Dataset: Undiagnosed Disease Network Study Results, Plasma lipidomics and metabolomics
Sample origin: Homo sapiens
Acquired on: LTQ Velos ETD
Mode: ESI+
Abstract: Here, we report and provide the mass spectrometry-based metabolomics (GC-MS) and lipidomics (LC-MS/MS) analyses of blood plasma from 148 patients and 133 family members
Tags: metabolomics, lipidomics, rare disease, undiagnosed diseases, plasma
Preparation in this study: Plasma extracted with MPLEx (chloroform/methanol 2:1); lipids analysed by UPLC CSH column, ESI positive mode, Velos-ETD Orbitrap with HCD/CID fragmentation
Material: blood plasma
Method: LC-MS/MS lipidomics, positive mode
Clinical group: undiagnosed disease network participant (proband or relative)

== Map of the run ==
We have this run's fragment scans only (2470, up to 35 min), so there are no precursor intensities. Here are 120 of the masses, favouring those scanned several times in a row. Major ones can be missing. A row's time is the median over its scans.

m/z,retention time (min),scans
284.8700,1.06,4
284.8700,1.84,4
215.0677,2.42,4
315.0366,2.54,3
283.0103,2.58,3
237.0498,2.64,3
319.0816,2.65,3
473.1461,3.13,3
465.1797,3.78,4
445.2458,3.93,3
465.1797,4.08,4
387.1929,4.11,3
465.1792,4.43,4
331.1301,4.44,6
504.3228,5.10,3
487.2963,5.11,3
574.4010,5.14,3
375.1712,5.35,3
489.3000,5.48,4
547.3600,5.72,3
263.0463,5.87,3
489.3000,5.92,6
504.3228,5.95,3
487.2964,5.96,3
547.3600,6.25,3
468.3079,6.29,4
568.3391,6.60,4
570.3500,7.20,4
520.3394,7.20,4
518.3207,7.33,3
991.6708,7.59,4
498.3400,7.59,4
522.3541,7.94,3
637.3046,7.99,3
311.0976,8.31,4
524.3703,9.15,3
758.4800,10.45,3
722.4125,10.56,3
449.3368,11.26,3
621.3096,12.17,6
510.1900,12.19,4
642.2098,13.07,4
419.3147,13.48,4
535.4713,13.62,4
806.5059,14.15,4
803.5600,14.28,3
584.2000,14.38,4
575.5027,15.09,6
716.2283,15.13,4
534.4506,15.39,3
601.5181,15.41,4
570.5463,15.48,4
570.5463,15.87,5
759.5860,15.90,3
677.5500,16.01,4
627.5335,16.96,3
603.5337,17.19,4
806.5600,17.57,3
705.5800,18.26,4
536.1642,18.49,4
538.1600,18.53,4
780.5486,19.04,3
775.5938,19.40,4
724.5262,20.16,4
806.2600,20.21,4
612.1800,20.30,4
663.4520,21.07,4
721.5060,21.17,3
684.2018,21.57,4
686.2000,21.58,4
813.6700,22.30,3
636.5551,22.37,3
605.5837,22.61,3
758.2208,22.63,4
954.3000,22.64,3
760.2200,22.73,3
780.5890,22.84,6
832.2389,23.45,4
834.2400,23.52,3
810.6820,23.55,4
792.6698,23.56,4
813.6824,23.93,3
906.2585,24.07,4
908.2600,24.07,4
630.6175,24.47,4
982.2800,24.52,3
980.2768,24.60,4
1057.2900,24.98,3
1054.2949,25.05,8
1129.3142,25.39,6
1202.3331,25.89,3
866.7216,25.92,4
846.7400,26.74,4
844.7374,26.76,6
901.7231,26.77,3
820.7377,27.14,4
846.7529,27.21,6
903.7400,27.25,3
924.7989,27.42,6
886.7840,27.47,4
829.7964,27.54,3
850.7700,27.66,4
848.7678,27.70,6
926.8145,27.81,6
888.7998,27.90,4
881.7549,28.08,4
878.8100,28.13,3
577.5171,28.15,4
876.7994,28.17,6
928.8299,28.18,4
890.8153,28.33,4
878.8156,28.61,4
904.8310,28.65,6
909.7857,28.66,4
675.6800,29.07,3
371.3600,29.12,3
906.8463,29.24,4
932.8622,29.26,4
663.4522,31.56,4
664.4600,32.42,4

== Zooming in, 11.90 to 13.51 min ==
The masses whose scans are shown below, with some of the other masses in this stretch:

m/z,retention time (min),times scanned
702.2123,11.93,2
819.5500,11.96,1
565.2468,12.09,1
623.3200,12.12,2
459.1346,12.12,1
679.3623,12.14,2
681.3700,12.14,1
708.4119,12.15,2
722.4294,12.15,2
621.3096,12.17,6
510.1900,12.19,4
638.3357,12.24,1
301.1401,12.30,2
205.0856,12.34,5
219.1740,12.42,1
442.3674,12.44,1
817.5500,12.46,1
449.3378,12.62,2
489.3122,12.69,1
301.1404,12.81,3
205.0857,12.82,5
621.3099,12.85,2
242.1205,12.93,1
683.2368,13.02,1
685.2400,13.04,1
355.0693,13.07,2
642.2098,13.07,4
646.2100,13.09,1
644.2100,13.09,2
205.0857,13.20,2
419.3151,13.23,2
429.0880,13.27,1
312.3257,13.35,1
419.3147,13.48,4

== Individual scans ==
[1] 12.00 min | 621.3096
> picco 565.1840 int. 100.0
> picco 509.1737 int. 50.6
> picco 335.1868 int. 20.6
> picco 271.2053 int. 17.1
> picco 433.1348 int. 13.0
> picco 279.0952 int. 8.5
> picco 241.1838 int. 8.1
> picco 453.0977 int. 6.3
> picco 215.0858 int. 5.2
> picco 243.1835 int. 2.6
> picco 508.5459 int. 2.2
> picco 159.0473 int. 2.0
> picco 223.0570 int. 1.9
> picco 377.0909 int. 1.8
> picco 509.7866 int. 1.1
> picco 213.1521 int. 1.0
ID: Composition C33H51O7P2+; not identified further. A better scan would help confirm this. Some main peaks are unassigned, so the spectrum may be mixed.

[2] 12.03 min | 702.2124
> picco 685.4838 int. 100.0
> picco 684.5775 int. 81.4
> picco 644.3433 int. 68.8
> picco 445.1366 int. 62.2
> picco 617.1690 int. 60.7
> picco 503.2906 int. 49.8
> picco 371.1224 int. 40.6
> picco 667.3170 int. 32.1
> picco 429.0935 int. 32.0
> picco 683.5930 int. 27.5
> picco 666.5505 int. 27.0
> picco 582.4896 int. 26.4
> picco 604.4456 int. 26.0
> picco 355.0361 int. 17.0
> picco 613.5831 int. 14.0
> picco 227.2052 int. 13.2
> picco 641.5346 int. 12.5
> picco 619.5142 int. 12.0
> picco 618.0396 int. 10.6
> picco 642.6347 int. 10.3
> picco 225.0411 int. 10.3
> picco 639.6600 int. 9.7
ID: Likely siloxane background ion. A better scan would help confirm this.

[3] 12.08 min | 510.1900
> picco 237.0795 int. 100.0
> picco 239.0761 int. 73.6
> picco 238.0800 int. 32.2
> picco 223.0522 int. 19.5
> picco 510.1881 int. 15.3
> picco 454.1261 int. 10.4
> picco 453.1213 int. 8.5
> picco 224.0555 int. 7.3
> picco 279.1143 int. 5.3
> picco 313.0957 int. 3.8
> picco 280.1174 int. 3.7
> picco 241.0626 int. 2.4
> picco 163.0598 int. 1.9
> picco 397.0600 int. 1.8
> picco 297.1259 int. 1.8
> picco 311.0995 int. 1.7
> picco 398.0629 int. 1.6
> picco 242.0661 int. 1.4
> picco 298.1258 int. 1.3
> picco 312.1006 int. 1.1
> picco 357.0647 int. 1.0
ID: Candidate ion formulas, none certain: C23H32N3O8S+, score 0.33.

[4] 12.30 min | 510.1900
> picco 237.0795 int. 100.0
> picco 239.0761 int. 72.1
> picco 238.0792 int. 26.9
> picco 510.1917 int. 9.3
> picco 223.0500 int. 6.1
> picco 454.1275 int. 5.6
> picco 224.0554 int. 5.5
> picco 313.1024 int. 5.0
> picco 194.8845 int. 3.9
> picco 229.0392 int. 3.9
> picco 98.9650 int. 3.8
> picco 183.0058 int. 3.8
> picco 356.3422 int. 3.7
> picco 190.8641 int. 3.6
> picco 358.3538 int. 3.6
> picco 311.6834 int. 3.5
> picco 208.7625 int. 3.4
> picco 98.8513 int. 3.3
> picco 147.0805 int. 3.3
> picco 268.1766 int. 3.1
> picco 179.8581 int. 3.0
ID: Candidate ion formulas, none certain: C23H32N3O8S+, score 0.33.

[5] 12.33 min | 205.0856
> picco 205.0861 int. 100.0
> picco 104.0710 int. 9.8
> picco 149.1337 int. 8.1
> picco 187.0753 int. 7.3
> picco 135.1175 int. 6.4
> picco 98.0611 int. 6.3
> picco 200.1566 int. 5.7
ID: Tentative composition C12H13O3+. A better scan would help confirm this.

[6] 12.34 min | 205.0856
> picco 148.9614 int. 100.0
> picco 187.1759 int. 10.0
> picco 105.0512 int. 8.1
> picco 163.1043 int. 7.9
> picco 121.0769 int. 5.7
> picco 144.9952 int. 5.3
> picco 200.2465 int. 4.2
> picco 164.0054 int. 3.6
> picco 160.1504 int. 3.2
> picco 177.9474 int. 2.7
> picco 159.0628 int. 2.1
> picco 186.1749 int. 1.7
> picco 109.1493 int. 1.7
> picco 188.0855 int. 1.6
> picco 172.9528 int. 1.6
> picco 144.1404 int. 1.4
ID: Tentative composition C12H13O3+. A better scan would help confirm this. Some main peaks are unassigned, so the spectrum may be mixed.

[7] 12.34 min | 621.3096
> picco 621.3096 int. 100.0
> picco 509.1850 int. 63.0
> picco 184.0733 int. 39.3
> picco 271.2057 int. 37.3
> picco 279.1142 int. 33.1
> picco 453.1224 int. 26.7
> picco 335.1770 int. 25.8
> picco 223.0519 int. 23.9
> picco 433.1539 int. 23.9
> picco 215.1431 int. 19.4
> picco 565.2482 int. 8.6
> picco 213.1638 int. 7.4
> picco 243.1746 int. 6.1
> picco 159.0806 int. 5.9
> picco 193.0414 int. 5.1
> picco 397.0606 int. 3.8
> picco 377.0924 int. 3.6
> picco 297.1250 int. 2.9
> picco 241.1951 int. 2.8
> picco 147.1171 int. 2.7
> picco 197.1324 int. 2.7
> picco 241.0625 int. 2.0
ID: Precursor loses C4H8 to 565.2482. Candidate ion formulas, none certain: C33H51O7P2+, score 0.32.

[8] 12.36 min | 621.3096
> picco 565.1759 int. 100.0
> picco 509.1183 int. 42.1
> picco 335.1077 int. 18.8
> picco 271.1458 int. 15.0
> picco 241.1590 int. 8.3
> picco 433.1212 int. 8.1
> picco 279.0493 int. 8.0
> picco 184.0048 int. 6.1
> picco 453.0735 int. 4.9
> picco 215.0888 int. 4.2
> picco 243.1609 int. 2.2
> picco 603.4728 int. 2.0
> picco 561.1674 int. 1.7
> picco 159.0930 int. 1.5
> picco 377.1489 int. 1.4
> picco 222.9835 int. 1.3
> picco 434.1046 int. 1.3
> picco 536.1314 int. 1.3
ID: Composition C33H51O7P2+; not identified further. A better scan would help confirm this. Some main peaks are unassigned, so the spectrum may be mixed.

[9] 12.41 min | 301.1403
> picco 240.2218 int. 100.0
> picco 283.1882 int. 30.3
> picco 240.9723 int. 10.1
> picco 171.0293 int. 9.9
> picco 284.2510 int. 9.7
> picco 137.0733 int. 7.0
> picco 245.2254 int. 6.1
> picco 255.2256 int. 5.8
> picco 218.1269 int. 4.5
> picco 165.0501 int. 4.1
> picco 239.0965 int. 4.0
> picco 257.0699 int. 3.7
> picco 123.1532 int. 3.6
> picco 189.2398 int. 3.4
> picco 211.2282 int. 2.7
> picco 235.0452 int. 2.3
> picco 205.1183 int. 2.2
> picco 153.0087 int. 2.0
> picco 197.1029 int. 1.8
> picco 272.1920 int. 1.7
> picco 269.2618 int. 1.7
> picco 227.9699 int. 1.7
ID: Composition C16H22NaO4+; not identified further. This ion alone may not settle the call.

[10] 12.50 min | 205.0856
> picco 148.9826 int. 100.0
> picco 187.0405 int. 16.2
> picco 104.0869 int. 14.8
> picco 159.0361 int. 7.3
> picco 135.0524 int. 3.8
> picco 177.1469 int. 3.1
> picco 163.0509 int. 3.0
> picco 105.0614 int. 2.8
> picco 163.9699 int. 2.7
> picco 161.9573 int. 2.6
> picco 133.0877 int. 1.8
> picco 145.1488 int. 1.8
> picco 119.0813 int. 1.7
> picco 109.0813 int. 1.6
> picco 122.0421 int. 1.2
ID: Tentative composition C12H13O3+. A better scan would help confirm this. Some main peaks are unassigned, so the spectrum may be mixed.

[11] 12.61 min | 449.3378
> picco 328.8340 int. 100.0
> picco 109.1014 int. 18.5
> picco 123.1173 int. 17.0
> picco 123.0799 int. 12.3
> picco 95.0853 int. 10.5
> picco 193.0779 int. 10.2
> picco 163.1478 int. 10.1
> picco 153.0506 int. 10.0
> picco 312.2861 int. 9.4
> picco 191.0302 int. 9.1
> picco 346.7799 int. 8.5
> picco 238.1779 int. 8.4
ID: By mass alone: 163.1478 C12H19+, 123.1173 C9H15+, 109.1014 C8H13+, 95.0853 C7H11+.

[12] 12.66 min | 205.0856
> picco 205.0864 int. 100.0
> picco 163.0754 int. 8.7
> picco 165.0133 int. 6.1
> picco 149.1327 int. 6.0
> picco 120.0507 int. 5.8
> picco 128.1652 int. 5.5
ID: Ion C12H13O3+, likely [M+H]+ of C12H12O3; structure open.

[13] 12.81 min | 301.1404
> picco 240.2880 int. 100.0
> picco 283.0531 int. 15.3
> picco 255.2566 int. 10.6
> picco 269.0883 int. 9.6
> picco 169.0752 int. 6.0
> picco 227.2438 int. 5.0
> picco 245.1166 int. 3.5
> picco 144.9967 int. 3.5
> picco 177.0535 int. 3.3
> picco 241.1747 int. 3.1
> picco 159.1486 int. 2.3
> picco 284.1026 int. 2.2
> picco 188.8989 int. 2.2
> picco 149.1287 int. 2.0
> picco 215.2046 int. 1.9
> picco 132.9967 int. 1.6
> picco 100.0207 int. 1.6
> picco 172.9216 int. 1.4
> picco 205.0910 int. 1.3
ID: Tentative composition C16H22NaO4+. A better scan would help confirm this.

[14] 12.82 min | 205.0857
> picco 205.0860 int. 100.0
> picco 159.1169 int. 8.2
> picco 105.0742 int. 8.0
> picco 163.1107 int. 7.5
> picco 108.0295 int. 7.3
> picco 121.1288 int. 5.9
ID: Tentative composition C12H13O3+. A better scan would help confirm this.

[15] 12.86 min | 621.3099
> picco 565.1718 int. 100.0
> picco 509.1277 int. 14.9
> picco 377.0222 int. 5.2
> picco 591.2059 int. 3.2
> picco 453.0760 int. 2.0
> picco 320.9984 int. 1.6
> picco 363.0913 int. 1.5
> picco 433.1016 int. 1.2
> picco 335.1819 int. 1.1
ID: Composition C33H51O7P2+; not identified further. A better scan would help confirm this. Some main peaks are unassigned, so the spectrum may be mixed.

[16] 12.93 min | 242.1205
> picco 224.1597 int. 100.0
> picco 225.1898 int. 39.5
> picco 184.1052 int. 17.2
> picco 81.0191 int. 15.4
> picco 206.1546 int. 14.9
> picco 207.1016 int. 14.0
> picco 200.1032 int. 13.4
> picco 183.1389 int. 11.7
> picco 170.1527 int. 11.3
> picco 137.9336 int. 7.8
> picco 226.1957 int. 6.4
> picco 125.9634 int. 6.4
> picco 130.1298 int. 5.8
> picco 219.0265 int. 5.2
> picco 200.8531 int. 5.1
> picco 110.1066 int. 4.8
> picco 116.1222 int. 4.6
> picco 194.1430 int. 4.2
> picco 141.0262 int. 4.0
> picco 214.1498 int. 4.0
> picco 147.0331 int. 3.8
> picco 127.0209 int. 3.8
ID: Tentative composition C12H20NO2S+. A better scan would help confirm this. Some main peaks are unassigned, so the spectrum may be mixed.

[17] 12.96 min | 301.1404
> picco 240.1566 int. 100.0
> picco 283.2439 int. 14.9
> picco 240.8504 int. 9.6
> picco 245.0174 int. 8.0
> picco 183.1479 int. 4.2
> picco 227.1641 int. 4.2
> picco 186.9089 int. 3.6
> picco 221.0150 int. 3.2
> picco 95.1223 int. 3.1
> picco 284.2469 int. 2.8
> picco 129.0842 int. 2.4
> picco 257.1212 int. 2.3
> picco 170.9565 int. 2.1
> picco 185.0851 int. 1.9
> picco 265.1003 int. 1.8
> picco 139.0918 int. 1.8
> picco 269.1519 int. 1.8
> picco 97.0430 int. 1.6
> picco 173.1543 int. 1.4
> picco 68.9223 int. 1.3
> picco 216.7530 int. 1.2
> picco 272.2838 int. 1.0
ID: Composition C16H22NaO4+; not identified further. This ion alone may not settle the call.

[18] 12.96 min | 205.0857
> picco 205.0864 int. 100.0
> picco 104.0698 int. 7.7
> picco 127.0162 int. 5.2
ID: Tentative composition C12H13O3+. A better scan would help confirm this.

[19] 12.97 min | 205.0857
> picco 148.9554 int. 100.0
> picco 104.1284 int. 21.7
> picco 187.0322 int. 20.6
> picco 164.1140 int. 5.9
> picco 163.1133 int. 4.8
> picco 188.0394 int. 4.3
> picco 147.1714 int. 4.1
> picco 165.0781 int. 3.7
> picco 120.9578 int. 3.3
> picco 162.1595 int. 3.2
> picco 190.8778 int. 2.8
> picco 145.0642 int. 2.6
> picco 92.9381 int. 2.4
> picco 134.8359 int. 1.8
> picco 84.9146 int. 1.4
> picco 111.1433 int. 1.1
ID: Tentative composition C12H13O3+. A better scan would help confirm this. Some main peaks are unassigned, so the spectrum may be mixed.

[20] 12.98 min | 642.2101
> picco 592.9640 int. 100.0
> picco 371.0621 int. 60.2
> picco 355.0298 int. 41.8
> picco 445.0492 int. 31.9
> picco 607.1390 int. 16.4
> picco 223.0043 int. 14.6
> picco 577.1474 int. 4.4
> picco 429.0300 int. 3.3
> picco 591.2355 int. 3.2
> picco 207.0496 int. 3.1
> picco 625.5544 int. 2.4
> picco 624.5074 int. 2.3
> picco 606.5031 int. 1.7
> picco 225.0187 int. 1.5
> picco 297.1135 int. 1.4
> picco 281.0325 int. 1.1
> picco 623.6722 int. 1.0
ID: Likely siloxane background ion. A better scan would help confirm this.

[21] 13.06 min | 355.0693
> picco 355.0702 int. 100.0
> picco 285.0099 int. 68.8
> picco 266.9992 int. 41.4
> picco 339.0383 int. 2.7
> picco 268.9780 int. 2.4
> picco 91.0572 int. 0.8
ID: Likely siloxane background ion.

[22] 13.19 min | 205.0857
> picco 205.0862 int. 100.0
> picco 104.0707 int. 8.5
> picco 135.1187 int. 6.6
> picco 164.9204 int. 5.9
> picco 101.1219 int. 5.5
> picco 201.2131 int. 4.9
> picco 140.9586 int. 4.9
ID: Tentative composition C12H13O3+. A better scan would help confirm this.

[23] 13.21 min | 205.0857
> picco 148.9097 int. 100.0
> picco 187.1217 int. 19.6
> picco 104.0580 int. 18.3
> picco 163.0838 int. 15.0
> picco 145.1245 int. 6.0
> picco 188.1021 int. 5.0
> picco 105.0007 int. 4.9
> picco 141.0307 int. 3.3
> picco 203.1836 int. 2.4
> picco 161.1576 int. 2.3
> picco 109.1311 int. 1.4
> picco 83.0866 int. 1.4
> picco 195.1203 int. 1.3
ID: Tentative composition C12H13O3+. A better scan would help confirm this. Some main peaks are unassigned, so the spectrum may be mixed.

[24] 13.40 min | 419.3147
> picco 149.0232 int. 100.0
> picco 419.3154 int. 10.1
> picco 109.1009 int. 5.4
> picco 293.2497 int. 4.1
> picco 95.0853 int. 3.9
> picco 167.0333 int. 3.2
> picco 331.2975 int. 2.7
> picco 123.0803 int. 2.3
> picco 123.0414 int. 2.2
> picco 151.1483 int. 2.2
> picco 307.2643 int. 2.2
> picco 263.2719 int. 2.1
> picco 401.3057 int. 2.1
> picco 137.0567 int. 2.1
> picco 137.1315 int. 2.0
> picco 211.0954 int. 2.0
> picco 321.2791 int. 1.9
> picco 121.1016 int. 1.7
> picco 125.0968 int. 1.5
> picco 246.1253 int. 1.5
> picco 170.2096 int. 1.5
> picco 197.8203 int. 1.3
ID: Composition C26H43O4+; not identified further. Likely class: Benzene and substituted derivatives.
Assigned peaks: 109.1009: C8H13+; 149.0232: C8H5O3+; 419.3154: C26H43O4+ precursor

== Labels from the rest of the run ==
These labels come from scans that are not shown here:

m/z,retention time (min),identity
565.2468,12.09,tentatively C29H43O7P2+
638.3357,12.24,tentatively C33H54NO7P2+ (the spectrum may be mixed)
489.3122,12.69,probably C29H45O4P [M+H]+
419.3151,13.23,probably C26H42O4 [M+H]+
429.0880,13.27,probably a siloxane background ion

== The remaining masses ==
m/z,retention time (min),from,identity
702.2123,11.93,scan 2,probably a siloxane background ion
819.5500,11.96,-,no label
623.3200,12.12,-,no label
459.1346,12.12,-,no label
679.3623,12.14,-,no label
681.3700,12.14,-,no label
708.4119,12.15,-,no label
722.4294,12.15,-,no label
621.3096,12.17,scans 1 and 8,probably C33H51O7P2+ (the spectrum may be mixed)
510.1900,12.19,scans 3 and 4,no label
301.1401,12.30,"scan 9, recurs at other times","probably C16H22NaO4+ (perhaps background, or a peak's tail)"
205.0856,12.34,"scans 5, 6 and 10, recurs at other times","tentatively C12H13O3+ (perhaps background, or a peak's tail)"
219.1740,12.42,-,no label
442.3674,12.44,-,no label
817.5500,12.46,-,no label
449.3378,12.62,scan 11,no label
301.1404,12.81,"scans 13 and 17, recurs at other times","tentatively C16H22NaO4+ (perhaps background, or a peak's tail)"
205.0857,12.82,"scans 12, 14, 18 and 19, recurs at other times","probably C12H12O3 [M+H]+ (perhaps background, or a peak's tail)"
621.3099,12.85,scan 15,probably C33H51O7P2+ (the spectrum may be mixed)
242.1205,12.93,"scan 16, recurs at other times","tentatively C12H20NO2S+ (the spectrum may be mixed) (perhaps background, or a peak's tail)"
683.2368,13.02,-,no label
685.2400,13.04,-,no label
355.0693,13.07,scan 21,probably a siloxane background ion
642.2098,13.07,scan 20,probably a siloxane background ion
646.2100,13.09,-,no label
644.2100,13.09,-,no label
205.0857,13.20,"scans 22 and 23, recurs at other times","tentatively C12H13O3+ (perhaps background, or a peak's tail)"
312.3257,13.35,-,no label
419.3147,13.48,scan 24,C26H43O4+